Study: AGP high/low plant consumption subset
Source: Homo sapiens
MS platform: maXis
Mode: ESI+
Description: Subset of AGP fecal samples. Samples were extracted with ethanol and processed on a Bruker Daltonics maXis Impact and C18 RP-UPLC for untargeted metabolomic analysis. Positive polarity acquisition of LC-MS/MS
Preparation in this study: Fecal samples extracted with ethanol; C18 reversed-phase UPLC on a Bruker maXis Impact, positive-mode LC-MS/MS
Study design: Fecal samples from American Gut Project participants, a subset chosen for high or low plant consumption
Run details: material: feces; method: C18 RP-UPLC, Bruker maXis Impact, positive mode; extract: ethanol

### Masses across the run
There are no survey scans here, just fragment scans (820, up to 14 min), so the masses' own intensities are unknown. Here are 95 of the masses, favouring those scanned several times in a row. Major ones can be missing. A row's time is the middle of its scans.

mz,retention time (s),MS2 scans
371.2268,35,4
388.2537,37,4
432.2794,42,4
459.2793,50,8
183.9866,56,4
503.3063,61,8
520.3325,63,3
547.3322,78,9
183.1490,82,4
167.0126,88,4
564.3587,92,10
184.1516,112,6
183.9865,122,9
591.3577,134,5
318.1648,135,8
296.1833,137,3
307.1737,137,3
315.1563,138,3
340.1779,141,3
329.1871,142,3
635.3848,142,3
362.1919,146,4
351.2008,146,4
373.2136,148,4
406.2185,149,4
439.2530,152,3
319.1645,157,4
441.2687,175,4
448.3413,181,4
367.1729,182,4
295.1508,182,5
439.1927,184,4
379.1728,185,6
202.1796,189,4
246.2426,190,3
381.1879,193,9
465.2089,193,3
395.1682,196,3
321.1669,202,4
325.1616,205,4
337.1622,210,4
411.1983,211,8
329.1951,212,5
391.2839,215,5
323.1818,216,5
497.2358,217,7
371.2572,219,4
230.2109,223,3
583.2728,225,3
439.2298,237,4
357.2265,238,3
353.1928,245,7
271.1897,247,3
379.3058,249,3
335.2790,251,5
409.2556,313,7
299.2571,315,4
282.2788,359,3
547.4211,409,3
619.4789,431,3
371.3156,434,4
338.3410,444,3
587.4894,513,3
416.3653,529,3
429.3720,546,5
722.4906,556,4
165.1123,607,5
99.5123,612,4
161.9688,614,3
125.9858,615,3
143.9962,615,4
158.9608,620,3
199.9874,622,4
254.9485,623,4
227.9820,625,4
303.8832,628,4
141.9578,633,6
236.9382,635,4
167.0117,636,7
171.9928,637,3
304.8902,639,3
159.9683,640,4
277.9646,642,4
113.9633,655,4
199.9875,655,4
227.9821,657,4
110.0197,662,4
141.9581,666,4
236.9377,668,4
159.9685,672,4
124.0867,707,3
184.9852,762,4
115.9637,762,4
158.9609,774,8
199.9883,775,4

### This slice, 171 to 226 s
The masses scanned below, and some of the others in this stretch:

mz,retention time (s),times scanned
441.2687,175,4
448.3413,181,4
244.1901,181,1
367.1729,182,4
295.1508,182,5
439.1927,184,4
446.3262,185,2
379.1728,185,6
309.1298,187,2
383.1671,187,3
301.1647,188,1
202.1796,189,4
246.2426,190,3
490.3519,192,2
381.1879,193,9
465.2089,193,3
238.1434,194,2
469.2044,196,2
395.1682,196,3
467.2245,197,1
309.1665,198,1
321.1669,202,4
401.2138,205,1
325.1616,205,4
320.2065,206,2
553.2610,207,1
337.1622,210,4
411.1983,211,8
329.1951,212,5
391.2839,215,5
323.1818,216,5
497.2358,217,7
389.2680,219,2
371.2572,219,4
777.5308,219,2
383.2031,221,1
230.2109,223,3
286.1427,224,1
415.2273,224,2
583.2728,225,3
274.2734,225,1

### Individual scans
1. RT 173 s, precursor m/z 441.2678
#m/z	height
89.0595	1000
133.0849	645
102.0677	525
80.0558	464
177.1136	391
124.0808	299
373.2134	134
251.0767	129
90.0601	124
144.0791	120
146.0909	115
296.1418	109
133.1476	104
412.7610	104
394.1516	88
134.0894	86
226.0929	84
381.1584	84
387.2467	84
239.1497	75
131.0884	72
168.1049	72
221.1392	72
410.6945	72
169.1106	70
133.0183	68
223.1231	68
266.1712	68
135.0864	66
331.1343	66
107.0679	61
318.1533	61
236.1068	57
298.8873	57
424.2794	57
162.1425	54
Best ion formula, uncertain: C20H41O10+. A better scan would help confirm this.
Peaks:
- m/z 239.1497 C10H23O6+
- m/z 133.0849 C6H13O3+
- m/z 89.0595 C4H9O2+

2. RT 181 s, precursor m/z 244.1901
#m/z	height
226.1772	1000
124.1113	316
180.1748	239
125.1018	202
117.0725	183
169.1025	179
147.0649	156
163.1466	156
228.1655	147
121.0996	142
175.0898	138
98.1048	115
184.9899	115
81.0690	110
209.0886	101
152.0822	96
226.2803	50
Composition C13H26NO3+; not identified further.

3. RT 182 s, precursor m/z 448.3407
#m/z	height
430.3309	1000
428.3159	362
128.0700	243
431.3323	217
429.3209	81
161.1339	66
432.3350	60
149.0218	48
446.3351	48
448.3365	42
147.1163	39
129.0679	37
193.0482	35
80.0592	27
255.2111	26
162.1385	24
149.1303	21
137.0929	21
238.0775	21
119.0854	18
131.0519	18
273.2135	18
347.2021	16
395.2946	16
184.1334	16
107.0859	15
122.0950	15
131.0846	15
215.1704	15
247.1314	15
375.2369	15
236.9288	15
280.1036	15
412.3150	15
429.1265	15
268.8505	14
Composition C27H46NO4+; not identified further. Likely class: Steroids and steroid derivatives.
Peaks:
- m/z 448.3365 precursor
- m/z 430.3309 C27H44NO3+ loss of H2O
- m/z 128.0700 C6H10NO2+

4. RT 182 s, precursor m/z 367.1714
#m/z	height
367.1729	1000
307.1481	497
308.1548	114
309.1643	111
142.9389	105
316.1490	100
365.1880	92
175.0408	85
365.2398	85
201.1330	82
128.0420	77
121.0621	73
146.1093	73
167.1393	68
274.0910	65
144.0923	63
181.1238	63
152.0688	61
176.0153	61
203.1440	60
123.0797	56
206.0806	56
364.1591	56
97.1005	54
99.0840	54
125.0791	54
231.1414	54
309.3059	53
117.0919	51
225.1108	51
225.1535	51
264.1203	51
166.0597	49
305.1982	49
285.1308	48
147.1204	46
Best ion formula, uncertain: C17H28NaO7+. A better scan would help confirm this.

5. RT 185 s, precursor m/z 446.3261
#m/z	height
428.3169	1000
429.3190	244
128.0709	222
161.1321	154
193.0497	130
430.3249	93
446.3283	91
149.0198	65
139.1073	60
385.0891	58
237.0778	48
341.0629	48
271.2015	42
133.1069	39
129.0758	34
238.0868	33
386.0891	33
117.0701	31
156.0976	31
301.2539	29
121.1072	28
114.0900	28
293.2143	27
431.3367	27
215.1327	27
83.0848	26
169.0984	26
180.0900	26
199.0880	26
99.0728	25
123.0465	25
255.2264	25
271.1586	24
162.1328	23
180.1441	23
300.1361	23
Composition C27H44NO4+; not identified further. Likely class: Steroids and steroid derivatives.
Peaks:
- m/z 446.3283 precursor
- m/z 428.3169 C27H42NO3+ loss of H2O
- m/z 193.0497 C10H9O4+
- m/z 161.1321 C12H17+
- m/z 128.0709 C6H10NO2+

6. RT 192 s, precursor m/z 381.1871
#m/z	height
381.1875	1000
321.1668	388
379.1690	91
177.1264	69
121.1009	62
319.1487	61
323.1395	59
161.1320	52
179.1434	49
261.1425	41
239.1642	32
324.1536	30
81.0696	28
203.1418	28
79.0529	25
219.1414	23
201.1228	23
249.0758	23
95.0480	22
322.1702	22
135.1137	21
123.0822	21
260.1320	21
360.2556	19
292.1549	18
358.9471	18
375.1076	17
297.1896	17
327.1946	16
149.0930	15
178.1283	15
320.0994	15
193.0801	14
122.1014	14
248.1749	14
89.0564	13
C18H30NaO7+; most likely C18H30O7 as [M+Na]+. No structure assigned.
Peaks:
- m/z 381.1875 precursor
- m/z 321.1668 C16H26NaO5+ loss of C2H4O2
- m/z 239.1642 C14H23O3+ loss of C4H7NaO4
- m/z 203.1418 C14H19O+
- m/z 179.1434 C12H19O+
- m/z 177.1264 C12H17O+
- m/z 161.1320 C12H17+
- m/z 121.1009 C9H13+
- m/z 95.0480 C6H7O+
- m/z 81.0696 C6H9+
Possible structures for C18H30O7 [M+Na]+ (probability):
- 2-[6-(2,4-diacetyloxybutyl)-3-methyloxan-2-yl]ethyl acetate, CC(=O)OCCC(CC1CCC(C)C(CCOC(C)=O)O1)OC(C)=O 0.15
- something else 0.85

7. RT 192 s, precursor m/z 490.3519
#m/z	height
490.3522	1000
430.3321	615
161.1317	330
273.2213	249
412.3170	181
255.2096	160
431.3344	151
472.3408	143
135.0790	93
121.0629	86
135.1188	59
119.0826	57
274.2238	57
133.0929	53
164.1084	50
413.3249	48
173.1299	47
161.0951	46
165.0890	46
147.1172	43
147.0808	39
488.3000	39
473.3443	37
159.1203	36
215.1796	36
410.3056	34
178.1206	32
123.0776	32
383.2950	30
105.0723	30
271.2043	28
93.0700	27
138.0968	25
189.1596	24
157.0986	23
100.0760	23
C29H48NO5+; most likely C29H47NO5 as [M+H]+. No structure assigned. Likely class: Steroids and steroid derivatives.
Peaks:
- m/z 490.3522 precursor
- m/z 472.3408 C29H46NO4+ loss of H2O
- m/z 430.3321 C27H44NO3+ loss of C2H4O2
- m/z 413.3249 C24H45O5+ loss of C5H3N
- m/z 410.3056 C27H40NO2+
- m/z 383.2950 C26H39O2+ loss of C3H9NO3
- m/z 273.2213 C19H29O+
- m/z 271.2043 C19H27O+
- m/z 255.2096 C19H27+
- m/z 215.1796 C16H23+
- m/z 161.1317 C12H17+
- m/z 161.0951 C11H13O+
- m/z 147.1172 C11H15+
- m/z 147.0808 C10H11O+
- m/z 93.0700 C7H9+
Possible structures for C29H47NO5 [M+H]+ (probability):
- CC(=O)OC1CC(CO)CNC12OC1CC3C4CCC5CC(O)CCC5(C)C4CCC3(C)C1C2C (in silico) 0.15
- CC(=O)OC1CCC2(C)C(CCC3C2CCC2(C)C3CC3OC4(NCC(CO)CC4O)C(C)C32)C1 (in silico) 0.03
- something else 0.82

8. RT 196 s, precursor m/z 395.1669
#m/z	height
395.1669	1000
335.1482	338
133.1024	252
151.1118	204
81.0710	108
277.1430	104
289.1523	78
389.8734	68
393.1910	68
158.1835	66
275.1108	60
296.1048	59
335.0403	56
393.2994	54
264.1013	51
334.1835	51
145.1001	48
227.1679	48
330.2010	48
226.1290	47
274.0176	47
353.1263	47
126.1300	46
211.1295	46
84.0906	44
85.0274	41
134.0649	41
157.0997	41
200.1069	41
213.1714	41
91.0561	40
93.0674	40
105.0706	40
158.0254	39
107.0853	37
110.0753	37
Best ion formula, uncertain: C18H28NaO8+.

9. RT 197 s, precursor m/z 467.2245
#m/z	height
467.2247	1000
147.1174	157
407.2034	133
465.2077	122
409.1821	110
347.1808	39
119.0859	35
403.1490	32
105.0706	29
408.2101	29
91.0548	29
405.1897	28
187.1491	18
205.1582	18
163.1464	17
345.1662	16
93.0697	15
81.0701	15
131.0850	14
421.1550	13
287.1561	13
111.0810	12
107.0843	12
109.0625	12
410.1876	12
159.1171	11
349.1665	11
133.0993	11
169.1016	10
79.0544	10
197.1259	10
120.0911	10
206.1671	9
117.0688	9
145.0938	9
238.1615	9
C22H36NaO9+; most likely C22H36O9 as [M+Na]+. No structure assigned.
Peaks:
- m/z 467.2247 precursor
- m/z 409.1821 C19H30NaO8+ loss of C3H6O
- m/z 408.2101 C20H33NaO7+•
- m/z 407.2034 C20H32NaO7+ loss of C2H4O2
- m/z 347.1808 C18H28NaO5+ loss of C4H8O4
- m/z 345.1662 C18H26NaO5+ loss of C4H10O4
- m/z 205.1582 C14H21O+
- m/z 169.1016 C13H13+
- m/z 159.1171 C12H15+
- m/z 147.1174 C11H15+
- m/z 131.0850 C10H11+
- m/z 119.0859 C9H11+
- m/z 117.0688 C9H9+
- m/z 111.0810 C7H11O+
- m/z 109.0625 C5H10NaO+
- m/z 105.0706 C8H9+
- m/z 93.0697 C7H9+
- m/z 91.0548 C7H7+
- m/z 81.0701 C6H9+
- m/z 79.0544 C6H7+

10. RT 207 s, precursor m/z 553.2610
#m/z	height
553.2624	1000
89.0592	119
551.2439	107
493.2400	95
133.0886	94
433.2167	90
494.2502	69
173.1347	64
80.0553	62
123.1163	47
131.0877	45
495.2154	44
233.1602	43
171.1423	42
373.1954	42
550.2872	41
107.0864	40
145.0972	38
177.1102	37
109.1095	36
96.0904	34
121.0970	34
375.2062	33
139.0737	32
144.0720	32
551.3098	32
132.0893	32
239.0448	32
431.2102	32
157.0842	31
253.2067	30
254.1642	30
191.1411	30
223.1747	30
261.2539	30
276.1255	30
Best ion formula, uncertain: C26H42NaO11+. A better scan would help confirm this.

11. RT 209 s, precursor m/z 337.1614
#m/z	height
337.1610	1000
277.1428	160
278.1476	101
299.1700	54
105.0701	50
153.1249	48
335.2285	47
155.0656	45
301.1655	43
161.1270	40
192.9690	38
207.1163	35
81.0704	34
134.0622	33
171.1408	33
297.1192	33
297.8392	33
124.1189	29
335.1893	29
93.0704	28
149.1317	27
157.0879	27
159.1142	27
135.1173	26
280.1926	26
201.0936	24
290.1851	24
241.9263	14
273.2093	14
Best ion formula, uncertain: C16H26NaO6+.

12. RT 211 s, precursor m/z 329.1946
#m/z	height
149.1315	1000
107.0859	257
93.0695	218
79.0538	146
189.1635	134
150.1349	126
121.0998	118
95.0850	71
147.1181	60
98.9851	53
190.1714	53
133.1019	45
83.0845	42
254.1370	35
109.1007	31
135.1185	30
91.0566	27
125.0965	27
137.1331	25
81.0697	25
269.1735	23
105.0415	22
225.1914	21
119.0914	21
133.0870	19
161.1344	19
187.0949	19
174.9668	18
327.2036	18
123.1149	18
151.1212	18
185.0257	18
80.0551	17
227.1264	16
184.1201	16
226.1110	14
C17H29O6+; most likely C17H28O6 as [M+H]+. No structure assigned. Likely class: Carboxylic acids and derivatives.
Peaks:
- m/z 189.1635 C14H21+ loss of C3H8O6
- m/z 149.1315 C11H17+ loss of C6H12O6
- m/z 133.1019 C10H13+ loss of C7H16O6
- m/z 107.0859 C8H11+
- m/z 95.0850 C7H11+
- m/z 93.0695 C7H9+
- m/z 83.0845 C6H11+
- m/z 79.0538 C6H7+

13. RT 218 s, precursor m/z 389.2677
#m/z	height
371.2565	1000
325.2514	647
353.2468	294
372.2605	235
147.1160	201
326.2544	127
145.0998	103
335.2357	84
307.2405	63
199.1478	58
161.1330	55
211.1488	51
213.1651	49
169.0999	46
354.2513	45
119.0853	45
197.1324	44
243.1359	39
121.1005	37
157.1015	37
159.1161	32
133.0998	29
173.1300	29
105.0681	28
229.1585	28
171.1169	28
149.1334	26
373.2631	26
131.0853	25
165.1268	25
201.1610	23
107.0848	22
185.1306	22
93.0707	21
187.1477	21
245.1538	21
Composition C24H37O4+; not identified further. Likely class: Steroids and steroid derivatives.
Peaks:
- m/z 371.2565 C24H35O3+ loss of H2O
- m/z 353.2468 C24H33O2+ loss of 2 H2O
- m/z 335.2357 C24H31O+ loss of 3 H2O
- m/z 325.2514 C23H33O+ loss of CH2O2 + H2O
- m/z 307.2405 C23H31+
- m/z 211.1488 C16H19+ loss of C8H18O4
- m/z 199.1478 C15H19+ loss of C9H18O4
- m/z 197.1324 C15H17+ loss of C9H20O4
- m/z 169.0999 C13H13+
- m/z 161.1330 C12H17+
- m/z 147.1160 C11H15+
- m/z 119.0853 C9H11+

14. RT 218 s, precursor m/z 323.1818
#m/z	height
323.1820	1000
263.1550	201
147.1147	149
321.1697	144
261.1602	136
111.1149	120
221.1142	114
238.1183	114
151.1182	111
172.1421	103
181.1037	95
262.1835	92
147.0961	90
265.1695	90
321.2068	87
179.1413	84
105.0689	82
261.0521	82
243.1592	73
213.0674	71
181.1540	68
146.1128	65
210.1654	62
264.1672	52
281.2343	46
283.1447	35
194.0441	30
Best ion formula, uncertain: C16H28NaO5+. A better scan would help confirm this.

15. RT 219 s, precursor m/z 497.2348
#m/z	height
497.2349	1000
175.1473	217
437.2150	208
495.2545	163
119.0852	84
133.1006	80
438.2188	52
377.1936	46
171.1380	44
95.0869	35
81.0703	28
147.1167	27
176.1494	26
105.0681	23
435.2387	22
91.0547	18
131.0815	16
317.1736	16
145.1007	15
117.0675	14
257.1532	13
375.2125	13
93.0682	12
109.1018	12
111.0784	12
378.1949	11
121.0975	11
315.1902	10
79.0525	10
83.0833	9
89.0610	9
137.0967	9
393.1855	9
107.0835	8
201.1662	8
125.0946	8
Best ion formula, uncertain: C23H38NaO10+.
Peaks:
- m/z 497.2349 precursor
- m/z 393.1855 C19H30NaO7+ loss of C4H8O3
- m/z 375.2125 C20H32NaO5+ loss of C3H6O5
- m/z 257.1532 C17H21O2+
- m/z 175.1473 C13H19+
- m/z 171.1380 C10H19O2+
- m/z 147.1167 C11H15+
- m/z 145.1007 C11H13+
- m/z 137.0967 C9H13O+
- m/z 133.1006 C10H13+
- m/z 119.0852 C9H11+
- m/z 111.0784 C5H12NaO+
- m/z 109.1018 C8H13+
- m/z 91.0547 C7H7+
- m/z 81.0703 C6H9+

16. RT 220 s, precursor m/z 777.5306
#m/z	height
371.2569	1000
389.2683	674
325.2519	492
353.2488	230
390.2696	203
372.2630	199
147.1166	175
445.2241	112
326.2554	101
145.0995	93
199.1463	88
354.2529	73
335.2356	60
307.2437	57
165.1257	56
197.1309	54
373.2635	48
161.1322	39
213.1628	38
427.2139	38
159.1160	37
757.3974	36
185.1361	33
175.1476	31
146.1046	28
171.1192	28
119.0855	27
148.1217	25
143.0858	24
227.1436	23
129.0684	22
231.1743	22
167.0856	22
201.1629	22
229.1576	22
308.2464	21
Composition C48H73O8+; not identified further. Likely class: Steroids and steroid derivatives.
Peaks:
- m/z 389.2683 C24H37O4+
- m/z 371.2569 C24H35O3+
- m/z 335.2356 C24H31O+
- m/z 325.2519 C23H33O+
- m/z 147.1166 C11H15+

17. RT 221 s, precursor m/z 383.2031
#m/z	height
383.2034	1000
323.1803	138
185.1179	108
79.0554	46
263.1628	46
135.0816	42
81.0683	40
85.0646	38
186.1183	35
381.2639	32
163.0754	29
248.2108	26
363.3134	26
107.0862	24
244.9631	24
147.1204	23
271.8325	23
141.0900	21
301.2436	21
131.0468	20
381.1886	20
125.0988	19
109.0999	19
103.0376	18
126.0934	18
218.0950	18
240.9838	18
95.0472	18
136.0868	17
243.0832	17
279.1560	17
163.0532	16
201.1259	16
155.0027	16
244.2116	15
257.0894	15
Mass differences fit C2H4O2 to 323.1803. No formula scored well. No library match.

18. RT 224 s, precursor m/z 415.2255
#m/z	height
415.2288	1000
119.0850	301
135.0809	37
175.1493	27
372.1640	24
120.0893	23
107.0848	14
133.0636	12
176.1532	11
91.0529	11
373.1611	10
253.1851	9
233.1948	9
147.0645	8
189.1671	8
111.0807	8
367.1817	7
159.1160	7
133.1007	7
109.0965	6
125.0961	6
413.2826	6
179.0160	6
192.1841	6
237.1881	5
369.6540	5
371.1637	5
Ranked ion formulas (unconfirmed): C20H35N2O5S+, score 0.09. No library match.

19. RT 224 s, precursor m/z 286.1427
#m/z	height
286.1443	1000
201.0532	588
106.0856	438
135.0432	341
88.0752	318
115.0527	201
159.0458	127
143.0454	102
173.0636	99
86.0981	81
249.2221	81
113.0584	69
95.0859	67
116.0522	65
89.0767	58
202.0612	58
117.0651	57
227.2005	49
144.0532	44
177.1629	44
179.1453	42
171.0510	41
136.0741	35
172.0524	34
Likely Piperine, O=C(C=CC=Cc1ccc2c(c1)OCO2)N1CCCCC1 (C17H19NO3, [M+H]+). Likely class: Benzodioxoles. A better scan would help confirm this.
Peaks:
- m/z 286.1443 precursor
- m/z 201.0532 C12H9O3+ from *C(=O)C=CC=Cc1ccc2c(c1)OCO2
- m/z 135.0432 C8H7O2+ loss of C9H13NO
- m/z 106.0856 C4H12NO2+ loss of C13H8O
- m/z 95.0859 C7H11+ loss of C10H9NO3
- m/z 88.0752 C4H10NO+ loss of C13H10O2
Possible structures for C17H19NO3 [M+H]+ (probability):
- Piperine, O=C(C=CC=Cc1ccc2c(c1)OCO2)N1CCCCC1 0.80
- something else 0.20

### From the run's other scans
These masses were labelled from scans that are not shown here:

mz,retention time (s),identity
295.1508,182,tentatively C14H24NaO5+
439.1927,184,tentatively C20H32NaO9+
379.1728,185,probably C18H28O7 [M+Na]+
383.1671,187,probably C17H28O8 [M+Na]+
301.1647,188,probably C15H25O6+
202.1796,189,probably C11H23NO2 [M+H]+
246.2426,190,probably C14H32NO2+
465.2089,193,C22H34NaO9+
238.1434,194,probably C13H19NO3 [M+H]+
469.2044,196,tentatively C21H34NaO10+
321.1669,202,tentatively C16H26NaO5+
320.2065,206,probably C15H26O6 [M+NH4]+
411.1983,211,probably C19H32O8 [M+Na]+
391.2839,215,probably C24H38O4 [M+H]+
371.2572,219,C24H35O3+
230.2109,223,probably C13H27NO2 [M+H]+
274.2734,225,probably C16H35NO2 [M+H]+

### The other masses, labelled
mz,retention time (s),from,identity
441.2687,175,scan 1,tentatively C20H41O10+
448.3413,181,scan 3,C27H46NO4+
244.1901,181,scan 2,probably C13H26NO3+
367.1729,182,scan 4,tentatively C17H28NaO7+
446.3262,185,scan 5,C27H44NO4+
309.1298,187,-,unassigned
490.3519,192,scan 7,probably C29H47NO5 [M+H]+
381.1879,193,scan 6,probably C18H30O7 [M+Na]+
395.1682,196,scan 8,tentatively C18H28NaO8+
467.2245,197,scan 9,probably C22H36O9 [M+Na]+
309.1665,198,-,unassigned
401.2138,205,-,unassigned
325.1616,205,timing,probably [M+Na]+ of the molecule that gives 320.2065 (C15H26O6)
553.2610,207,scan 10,tentatively C26H42NaO11+
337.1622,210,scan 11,tentatively C16H26NaO6+
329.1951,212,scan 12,probably C17H28O6 [M+H]+
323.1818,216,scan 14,tentatively C16H28NaO5+
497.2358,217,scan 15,tentatively C23H38NaO10+
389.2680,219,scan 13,C24H37O4+
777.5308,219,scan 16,C48H73O8+
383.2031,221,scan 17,unassigned
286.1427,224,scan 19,"likely Piperine, C17H19NO3 [M+H]+"
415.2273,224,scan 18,unassigned
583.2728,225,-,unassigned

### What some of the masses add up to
- At 206 s, 2 masses probably come from one molecule, C15H26O6: 320.2065 [M+NH4]+ and 325.1616 [M+Na]+.